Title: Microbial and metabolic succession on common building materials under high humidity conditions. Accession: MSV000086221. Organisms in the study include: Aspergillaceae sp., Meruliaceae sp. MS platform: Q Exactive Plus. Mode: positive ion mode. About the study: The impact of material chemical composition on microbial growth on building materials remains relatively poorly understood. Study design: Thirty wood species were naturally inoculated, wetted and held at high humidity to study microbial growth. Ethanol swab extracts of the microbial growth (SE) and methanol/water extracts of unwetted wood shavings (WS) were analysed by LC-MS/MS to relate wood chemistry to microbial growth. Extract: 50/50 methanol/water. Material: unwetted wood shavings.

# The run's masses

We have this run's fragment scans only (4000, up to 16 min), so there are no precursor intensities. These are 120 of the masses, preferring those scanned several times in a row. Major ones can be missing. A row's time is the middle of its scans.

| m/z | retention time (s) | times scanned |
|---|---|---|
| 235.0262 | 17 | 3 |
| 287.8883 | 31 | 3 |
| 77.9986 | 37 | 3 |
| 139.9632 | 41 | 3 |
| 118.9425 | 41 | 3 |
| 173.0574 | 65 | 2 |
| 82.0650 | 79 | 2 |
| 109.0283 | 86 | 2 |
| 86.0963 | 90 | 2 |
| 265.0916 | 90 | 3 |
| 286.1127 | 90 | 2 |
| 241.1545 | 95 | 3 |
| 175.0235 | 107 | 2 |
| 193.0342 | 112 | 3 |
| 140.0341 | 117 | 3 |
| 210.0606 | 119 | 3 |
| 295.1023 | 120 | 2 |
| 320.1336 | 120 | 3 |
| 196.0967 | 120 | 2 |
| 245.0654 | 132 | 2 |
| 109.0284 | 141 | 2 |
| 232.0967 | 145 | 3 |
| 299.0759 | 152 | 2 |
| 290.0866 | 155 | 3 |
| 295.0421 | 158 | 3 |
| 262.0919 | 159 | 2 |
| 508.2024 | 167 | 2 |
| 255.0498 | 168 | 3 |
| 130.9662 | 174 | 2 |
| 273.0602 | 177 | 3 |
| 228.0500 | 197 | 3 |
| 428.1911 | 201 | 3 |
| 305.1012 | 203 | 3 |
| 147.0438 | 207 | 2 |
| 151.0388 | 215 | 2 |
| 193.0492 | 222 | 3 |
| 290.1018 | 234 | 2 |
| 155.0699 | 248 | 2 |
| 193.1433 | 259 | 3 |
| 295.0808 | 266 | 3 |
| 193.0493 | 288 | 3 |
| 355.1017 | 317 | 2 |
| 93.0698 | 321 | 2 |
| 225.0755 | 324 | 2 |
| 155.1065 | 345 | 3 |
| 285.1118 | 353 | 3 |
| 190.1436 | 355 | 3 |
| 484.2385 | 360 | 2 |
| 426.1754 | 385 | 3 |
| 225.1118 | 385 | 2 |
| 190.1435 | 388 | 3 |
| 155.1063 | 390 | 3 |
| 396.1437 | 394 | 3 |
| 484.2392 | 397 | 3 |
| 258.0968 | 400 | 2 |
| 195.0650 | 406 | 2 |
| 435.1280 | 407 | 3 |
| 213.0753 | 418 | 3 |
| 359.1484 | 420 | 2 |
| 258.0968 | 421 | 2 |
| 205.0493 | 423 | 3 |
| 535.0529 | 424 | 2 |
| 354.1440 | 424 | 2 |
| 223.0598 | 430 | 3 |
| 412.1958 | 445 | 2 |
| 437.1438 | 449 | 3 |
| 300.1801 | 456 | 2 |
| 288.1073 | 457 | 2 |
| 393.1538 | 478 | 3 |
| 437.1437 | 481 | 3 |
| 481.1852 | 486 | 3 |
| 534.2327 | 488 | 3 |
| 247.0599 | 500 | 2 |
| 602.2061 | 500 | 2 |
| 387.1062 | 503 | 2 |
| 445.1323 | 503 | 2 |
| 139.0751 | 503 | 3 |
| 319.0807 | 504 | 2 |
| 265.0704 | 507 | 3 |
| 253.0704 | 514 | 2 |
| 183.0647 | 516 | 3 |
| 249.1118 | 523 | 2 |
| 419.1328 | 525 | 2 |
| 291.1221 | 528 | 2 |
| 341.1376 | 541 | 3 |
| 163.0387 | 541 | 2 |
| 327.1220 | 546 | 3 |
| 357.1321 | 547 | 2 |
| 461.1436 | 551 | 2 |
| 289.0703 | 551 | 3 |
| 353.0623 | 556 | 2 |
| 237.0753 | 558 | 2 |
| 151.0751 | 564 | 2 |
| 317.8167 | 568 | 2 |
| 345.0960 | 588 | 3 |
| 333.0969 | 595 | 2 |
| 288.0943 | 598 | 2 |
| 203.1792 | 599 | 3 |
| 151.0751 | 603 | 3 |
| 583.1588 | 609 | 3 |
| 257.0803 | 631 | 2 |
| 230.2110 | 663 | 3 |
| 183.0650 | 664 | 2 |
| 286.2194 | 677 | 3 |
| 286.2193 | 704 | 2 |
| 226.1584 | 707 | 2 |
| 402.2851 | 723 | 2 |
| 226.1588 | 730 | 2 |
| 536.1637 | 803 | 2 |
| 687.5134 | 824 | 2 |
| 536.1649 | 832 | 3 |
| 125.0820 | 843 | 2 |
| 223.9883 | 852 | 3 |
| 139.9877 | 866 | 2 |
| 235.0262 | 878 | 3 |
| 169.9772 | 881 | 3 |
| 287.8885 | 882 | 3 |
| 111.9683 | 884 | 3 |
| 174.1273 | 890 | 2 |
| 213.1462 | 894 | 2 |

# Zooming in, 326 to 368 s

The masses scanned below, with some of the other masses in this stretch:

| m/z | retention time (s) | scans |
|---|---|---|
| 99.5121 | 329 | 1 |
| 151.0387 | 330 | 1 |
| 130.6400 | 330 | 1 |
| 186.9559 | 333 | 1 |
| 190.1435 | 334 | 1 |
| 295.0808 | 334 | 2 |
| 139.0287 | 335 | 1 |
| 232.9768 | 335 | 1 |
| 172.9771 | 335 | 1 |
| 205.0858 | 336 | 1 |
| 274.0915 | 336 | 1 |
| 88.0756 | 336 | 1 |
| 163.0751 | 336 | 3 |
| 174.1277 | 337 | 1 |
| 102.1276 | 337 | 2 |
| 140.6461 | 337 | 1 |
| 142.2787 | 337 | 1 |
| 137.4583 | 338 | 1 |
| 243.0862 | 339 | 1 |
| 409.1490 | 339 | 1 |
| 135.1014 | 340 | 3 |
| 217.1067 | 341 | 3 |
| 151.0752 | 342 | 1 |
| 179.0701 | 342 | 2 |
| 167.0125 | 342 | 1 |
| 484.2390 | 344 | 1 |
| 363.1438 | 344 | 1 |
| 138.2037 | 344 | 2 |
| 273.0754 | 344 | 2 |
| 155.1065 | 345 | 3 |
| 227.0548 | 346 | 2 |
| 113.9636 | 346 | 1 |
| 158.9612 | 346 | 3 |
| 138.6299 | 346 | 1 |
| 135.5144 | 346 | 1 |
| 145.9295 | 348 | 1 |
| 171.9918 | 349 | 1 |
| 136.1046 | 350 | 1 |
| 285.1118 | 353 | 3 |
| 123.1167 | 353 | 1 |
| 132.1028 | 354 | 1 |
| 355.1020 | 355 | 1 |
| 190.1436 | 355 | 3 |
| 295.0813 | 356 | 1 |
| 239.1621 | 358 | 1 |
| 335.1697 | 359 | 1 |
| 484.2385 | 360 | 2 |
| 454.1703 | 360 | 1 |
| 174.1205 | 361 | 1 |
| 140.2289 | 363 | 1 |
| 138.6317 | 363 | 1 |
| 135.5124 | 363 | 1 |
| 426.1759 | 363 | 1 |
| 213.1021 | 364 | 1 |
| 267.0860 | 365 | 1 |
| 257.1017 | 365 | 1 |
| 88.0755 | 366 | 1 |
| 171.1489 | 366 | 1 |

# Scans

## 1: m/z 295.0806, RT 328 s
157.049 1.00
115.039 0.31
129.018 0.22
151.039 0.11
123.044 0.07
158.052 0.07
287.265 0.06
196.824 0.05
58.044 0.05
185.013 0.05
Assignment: Ion formula probably C14H15O7+.
Assigned peaks: m/z 157.049 C7H9O4+; m/z 151.039 C8H7O3+; m/z 129.018 C5H5O4+; m/z 123.044 C7H7O2+; m/z 115.039 C5H7O3+

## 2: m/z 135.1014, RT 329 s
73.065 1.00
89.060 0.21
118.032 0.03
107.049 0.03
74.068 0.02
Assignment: [M+H]+ of C6H14O3, probably 2-(2-Ethoxyethoxy)ethanol, CCOCCOCCO. Class: Organooxygen compounds.
Ranked candidates for C6H14O3 [M+H]+: 2-(2-Ethoxyethoxy)ethanol, CCOCCOCCO (80%); other (20%)
Assigned peaks: m/z 89.060 C4H9O2+ loss of C2H6O; m/z 73.065 C4H9O+ from *CCOCC

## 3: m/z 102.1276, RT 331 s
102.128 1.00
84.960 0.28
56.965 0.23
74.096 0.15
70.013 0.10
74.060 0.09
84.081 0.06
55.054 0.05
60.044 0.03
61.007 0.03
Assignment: The ion is C6H16N+.

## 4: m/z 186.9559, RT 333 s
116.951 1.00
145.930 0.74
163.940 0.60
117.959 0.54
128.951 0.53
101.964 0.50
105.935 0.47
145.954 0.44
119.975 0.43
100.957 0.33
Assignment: Reads as inorganic or metal-containing ion.

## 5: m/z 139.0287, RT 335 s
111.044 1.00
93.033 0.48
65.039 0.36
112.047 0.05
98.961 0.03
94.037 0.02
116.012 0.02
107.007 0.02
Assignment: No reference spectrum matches. Formula: undetermined.

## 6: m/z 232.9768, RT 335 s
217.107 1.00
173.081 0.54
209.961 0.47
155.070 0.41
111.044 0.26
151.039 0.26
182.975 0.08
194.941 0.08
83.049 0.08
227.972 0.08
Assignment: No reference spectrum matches. Formula: undetermined.

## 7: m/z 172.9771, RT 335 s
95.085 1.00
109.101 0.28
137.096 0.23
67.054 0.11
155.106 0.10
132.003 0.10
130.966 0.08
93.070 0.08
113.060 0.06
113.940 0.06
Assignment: Likely iron adduct ion: FeC4H7NO3+. This scan alone may not settle the call.

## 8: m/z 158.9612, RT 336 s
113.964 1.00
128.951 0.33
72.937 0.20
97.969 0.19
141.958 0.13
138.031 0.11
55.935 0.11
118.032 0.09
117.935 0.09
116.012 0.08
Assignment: Reads as inorganic or metal-containing ion.

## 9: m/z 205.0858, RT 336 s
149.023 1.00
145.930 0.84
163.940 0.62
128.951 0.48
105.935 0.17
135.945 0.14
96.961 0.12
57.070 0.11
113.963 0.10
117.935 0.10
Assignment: [M+H-H2O]+ of C12H14O4; best candidate, uncertain: Monobutyl phthalate, CCCCOC(=O)c1ccccc1C(=O)O. Much of the strong signal is not assigned to this ion.

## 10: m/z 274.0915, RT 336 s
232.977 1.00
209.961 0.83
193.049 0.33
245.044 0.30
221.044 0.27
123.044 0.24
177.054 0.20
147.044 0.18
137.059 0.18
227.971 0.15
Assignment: Ion formula probably C11H16NO7+. Much of the strong signal is not assigned to this ion.

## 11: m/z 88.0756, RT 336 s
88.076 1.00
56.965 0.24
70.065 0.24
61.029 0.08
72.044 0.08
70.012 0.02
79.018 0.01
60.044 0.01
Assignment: Ion C4H10NO+, likely [M+H]+ of C4H9NO; structure open.

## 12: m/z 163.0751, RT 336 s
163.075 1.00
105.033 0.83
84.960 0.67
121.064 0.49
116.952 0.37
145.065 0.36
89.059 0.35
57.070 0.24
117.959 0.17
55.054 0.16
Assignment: Ion C10H11O2+, likely [M+H]+ of C10H10O2; structure open.

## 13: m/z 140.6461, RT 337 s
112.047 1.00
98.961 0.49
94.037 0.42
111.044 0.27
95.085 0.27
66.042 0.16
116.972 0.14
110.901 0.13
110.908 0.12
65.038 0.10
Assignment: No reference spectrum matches. Formula: undetermined.

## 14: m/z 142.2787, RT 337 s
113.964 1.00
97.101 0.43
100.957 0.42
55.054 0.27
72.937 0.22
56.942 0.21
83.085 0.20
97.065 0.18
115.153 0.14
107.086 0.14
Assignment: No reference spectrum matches. Formula: undetermined.

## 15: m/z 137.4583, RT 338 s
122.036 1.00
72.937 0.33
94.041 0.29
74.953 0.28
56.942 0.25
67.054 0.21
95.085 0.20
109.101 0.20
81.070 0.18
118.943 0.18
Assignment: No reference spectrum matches. Formula: undetermined.

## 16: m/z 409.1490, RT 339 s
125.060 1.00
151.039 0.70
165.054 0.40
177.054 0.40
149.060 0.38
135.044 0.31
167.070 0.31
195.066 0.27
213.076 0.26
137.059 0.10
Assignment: Ion C20H25O9+, likely [M+H]+ of C20H24O9; structure open.
Ranked candidates for C20H24O9 [M+H]+: COc1cc(C(=O)C(CO)Oc2ccc(C(O)C(O)CO)cc2OC)ccc1O (in silico) (8%); COc1cc(C(O)C(CO)Oc2c(OC)cc(C(=O)CO)cc2OC)ccc1O (3%); other (89%)
Assigned peaks: m/z 213.076 C10H13O5+; m/z 195.066 C10H11O4+; m/z 177.054 C10H9O3+; m/z 167.070 C9H11O3+; m/z 165.054 C9H9O3+; m/z 151.039 C8H7O3+; m/z 149.060 C9H9O2+; m/z 137.059 C8H9O2+; m/z 135.044 C8H7O2+; m/z 125.060 C7H9O2+

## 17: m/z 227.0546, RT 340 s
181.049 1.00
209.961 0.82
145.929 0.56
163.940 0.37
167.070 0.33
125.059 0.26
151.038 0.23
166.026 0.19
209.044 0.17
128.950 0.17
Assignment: Ion C10H11O6+, likely [M+H]+ of C10H10O6; structure open.

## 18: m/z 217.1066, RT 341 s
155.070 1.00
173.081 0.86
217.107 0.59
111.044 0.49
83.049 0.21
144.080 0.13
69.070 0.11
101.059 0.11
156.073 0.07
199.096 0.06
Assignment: [M+H]+ of C10H16O5; best candidate, uncertain: Lactone G (AA-DEG), O=C1CCCCC(=O)OCCOCCO1.
Ranked candidates for C10H16O5 [M+H]+: Lactone G (AA-DEG), O=C1CCCCC(=O)OCCOCCO1 (61%); other (39%)
Assigned peaks: m/z 217.107 precursor; m/z 199.096 C10H15O4+ loss of H2O; m/z 173.081 C8H13O4+ loss of C2H4O; m/z 155.070 C8H11O3+ loss of C2H6O2; m/z 111.044 C6H7O2+; m/z 101.059 C5H9O2+; m/z 83.049 C5H7O+; m/z 69.070 C5H9+

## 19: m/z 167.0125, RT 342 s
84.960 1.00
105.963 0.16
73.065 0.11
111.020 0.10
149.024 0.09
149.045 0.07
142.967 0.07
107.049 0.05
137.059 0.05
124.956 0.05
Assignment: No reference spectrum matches. Formula: undetermined.

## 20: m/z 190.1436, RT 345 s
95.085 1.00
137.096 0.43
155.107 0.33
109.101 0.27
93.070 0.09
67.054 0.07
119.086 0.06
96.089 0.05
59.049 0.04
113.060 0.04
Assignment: The ion is C9H20NO3+.
Assigned peaks: m/z 155.107 C9H15O2+ loss of H2O + NH3; m/z 137.096 C9H13O+ loss of 2 H2O + NH3; m/z 119.086 C9H11+; m/z 109.101 C8H13+; m/z 95.085 C7H11+; m/z 93.070 C7H9+; m/z 67.054 C5H7+; m/z 59.049 C3H7O+

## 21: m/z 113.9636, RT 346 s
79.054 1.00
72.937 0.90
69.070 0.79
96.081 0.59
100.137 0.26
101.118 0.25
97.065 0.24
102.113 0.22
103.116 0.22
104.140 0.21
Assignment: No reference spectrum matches. Formula: undetermined.

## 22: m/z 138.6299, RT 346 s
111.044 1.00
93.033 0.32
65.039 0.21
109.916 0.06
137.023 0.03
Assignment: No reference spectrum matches. Formula: undetermined.

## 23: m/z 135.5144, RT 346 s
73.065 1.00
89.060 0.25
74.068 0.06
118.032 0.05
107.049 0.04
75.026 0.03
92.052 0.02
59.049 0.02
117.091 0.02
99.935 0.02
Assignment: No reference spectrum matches. Formula: undetermined.

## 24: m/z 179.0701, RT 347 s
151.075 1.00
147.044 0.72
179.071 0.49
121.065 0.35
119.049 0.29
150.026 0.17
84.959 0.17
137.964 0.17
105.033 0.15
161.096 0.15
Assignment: Ion C10H11O3+, likely [M+H]+ of C10H10O3; structure open.
Assigned peaks: m/z 179.071 precursor; m/z 151.075 C9H11O2+ loss of CO; m/z 147.044 C9H7O2+ loss of CH4O; m/z 121.065 C8H9O+ loss of C2H2O2; m/z 119.049 C8H7O+ loss of C2H4O2; m/z 105.033 C7H5O+ loss of C3H6O2

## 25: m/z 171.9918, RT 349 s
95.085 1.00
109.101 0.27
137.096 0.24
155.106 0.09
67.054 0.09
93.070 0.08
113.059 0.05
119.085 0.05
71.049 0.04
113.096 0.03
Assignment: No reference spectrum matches. Formula: undetermined.

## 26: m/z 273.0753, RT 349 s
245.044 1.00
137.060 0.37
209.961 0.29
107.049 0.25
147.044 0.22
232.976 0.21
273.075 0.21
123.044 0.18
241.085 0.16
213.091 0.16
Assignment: Ion C15H13O5+, likely [M+H]+ of C15H12O5; structure open.
Assigned peaks: m/z 273.075 precursor; m/z 245.044 C13H9O5+ loss of C2H4; m/z 147.044 C9H7O2+; m/z 137.060 C8H9O2+; m/z 123.044 C7H7O2+; m/z 107.049 C7H7O+

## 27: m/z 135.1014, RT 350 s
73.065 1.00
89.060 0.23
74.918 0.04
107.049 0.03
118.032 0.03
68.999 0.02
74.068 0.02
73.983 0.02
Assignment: The ion is C6H15O3+. Another ion of the same compound would help confirm this.
Assigned peaks: m/z 89.060 C4H9O2+ loss of C2H6O; m/z 73.065 C4H9O+ loss of C2H6O2

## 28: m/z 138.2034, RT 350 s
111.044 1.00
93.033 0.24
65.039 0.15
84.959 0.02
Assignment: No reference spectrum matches. Formula: undetermined.

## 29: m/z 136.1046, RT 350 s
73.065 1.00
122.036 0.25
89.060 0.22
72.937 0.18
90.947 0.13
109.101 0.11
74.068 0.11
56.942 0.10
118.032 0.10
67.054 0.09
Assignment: [M+H]+ of C6H14O3, probably 2-(2-Ethoxyethoxy)ethanol, CCOCCOCCO. Class: Organooxygen compounds. The selected precursor is its M+1 isotope peak.

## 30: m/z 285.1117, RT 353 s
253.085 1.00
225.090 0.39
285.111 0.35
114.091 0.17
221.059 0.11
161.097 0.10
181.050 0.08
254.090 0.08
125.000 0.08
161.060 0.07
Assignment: The ion is C17H17O4+.
Assigned peaks: m/z 285.111 precursor; m/z 253.085 C16H13O3+ loss of CH4O; m/z 225.090 C15H13O2+ loss of C2H4O2; m/z 221.059 C15H9O2+; m/z 181.050 C9H9O4+; m/z 161.097 C11H13O+; m/z 161.060 C10H9O2+

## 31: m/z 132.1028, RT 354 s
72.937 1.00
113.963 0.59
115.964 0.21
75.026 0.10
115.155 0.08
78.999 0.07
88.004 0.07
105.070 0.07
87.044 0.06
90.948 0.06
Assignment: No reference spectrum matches. Formula: undetermined. Fragments with one fitting formula: 87.044 C4H7O2+.

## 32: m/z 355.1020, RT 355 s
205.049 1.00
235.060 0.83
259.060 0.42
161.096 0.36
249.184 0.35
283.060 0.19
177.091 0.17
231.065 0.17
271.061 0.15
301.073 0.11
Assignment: Ion C16H19O9+, likely [M+H]+ of C16H18O9; structure open.
Ranked candidates for C16H18O9 [M+H]+: Biflorin, Cc1cc(=O)c2c(O)c(C3OC(CO)C(O)C(O)C3O)c(O)cc2o1 (17%); Isobiflorin, Cc1cc(=O)c2c(O)cc(O)c(C3OC(CO)C(O)C(O)C3O)c2o1 (8%); other (75%)
Assigned peaks: m/z 283.060 C16H11O5+; m/z 271.061 C15H11O5+; m/z 259.060 C14H11O5+; m/z 235.060 C12H11O5+; m/z 231.065 C13H11O4+; m/z 205.049 C11H9O4+; m/z 177.091 C11H13O2+; m/z 161.096 C11H13O+

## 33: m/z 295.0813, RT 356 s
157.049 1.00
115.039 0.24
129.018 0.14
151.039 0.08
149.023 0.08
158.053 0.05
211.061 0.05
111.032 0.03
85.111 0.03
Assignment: Ion formula probably C14H15O7+.
Assigned peaks: m/z 157.049 C7H9O4+; m/z 151.039 C8H7O3+; m/z 149.023 C8H5O3+; m/z 129.018 C5H5O4+; m/z 115.039 C5H7O3+

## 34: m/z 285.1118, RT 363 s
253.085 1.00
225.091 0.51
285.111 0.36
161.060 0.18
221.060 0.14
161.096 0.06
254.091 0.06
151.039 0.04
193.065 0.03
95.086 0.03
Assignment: The ion is C17H17O4+.
Assigned peaks: m/z 285.111 precursor; m/z 253.085 C16H13O3+ loss of CH4O; m/z 225.091 C15H13O2+ loss of C2H4O2; m/z 221.060 C15H9O2+; m/z 161.096 C11H13O+; m/z 161.060 C10H9O2+

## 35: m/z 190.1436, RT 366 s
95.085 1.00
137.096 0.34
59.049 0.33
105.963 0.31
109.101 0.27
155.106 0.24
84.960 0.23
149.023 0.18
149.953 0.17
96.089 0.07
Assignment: Ion C9H20NO3+, likely [M+NH4]+ of C9H16O3; structure open.
Assigned peaks: m/z 155.106 C9H15O2+ loss of H2O + NH3; m/z 137.096 C9H13O+ loss of 2 H2O + NH3; m/z 109.101 C8H13+; m/z 95.085 C7H11+; m/z 59.049 C3H7O+

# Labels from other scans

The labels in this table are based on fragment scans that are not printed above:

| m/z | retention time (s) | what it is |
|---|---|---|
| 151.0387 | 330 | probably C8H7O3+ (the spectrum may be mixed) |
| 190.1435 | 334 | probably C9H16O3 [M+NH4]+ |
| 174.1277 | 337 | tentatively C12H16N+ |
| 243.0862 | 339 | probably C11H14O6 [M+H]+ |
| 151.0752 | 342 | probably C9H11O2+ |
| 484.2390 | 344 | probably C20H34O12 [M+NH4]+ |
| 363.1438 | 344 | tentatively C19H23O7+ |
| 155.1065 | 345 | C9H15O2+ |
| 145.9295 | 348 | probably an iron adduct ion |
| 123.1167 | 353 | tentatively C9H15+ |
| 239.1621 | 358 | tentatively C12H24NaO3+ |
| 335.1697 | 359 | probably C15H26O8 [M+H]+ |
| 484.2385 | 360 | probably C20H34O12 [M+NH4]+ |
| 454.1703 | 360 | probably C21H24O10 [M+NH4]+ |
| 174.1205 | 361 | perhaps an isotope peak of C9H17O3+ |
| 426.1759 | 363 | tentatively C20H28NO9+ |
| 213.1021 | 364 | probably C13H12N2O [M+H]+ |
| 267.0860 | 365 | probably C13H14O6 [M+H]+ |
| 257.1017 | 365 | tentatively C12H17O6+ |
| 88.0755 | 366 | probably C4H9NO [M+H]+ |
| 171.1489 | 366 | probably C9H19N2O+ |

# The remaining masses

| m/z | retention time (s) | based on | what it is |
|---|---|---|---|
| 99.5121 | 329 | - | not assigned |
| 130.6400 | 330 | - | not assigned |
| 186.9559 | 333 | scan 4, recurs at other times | probably an inorganic or metal-containing ion (perhaps background, or a peak's tail) |
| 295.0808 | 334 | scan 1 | tentatively C14H15O7+ |
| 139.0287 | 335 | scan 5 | not assigned |
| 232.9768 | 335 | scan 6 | not assigned |
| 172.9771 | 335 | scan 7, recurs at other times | probably an iron adduct ion (perhaps background, or a peak's tail) |
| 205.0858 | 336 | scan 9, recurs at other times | tentatively Monobutyl phthalate, C12H14O4 [M+H-H2O]+ (the spectrum may be mixed), usually a lab contaminant (perhaps background, or a peak's tail) |
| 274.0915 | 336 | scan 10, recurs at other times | tentatively C11H16NO7+ (the spectrum may be mixed) (perhaps background, or a peak's tail) |
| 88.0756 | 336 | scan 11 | probably C4H9NO [M+H]+ |
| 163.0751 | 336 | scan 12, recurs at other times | probably C10H10O2 [M+H]+ (perhaps background, or a peak's tail) |
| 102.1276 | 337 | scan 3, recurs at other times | probably C6H16N+ (perhaps background, or a peak's tail) |
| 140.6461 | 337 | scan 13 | not assigned |
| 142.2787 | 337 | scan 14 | not assigned |
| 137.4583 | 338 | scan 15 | not assigned |
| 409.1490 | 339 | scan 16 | probably C20H24O9 [M+H]+ |
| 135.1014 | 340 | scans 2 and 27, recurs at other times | likely 2-(2-Ethoxyethoxy)ethanol, C6H14O3 [M+H]+, usually a lab contaminant (perhaps background, or a peak's tail) |
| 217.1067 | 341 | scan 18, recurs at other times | tentatively Lactone G (AA-DEG), C10H16O5 [M+H]+, usually a lab contaminant (perhaps background, or a peak's tail) |
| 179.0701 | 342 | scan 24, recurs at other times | probably C10H10O3 [M+H]+ (perhaps background, or a peak's tail) |
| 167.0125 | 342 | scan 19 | not assigned |
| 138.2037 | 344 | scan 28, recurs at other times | not assigned (perhaps background, or a peak's tail) |
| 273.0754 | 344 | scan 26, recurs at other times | probably C15H12O5 [M+H]+ (perhaps background, or a peak's tail) |
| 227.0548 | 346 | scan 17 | probably C10H10O6 [M+H]+ |
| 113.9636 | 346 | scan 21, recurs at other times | not assigned (perhaps background, or a peak's tail) |
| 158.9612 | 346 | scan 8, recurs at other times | probably an inorganic or metal-containing ion (perhaps background, or a peak's tail) |
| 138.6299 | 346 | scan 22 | not assigned |
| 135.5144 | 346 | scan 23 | not assigned |
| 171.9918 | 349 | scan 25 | not assigned |
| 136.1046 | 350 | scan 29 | perhaps an isotope peak of C6H15O3+ |
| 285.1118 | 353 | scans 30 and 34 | C17H17O4+ |
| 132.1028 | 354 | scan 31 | not assigned |
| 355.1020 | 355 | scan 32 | probably C16H18O9 [M+H]+ |
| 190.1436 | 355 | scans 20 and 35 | probably C9H16O3 [M+NH4]+ |
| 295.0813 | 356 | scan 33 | tentatively C14H15O7+ |
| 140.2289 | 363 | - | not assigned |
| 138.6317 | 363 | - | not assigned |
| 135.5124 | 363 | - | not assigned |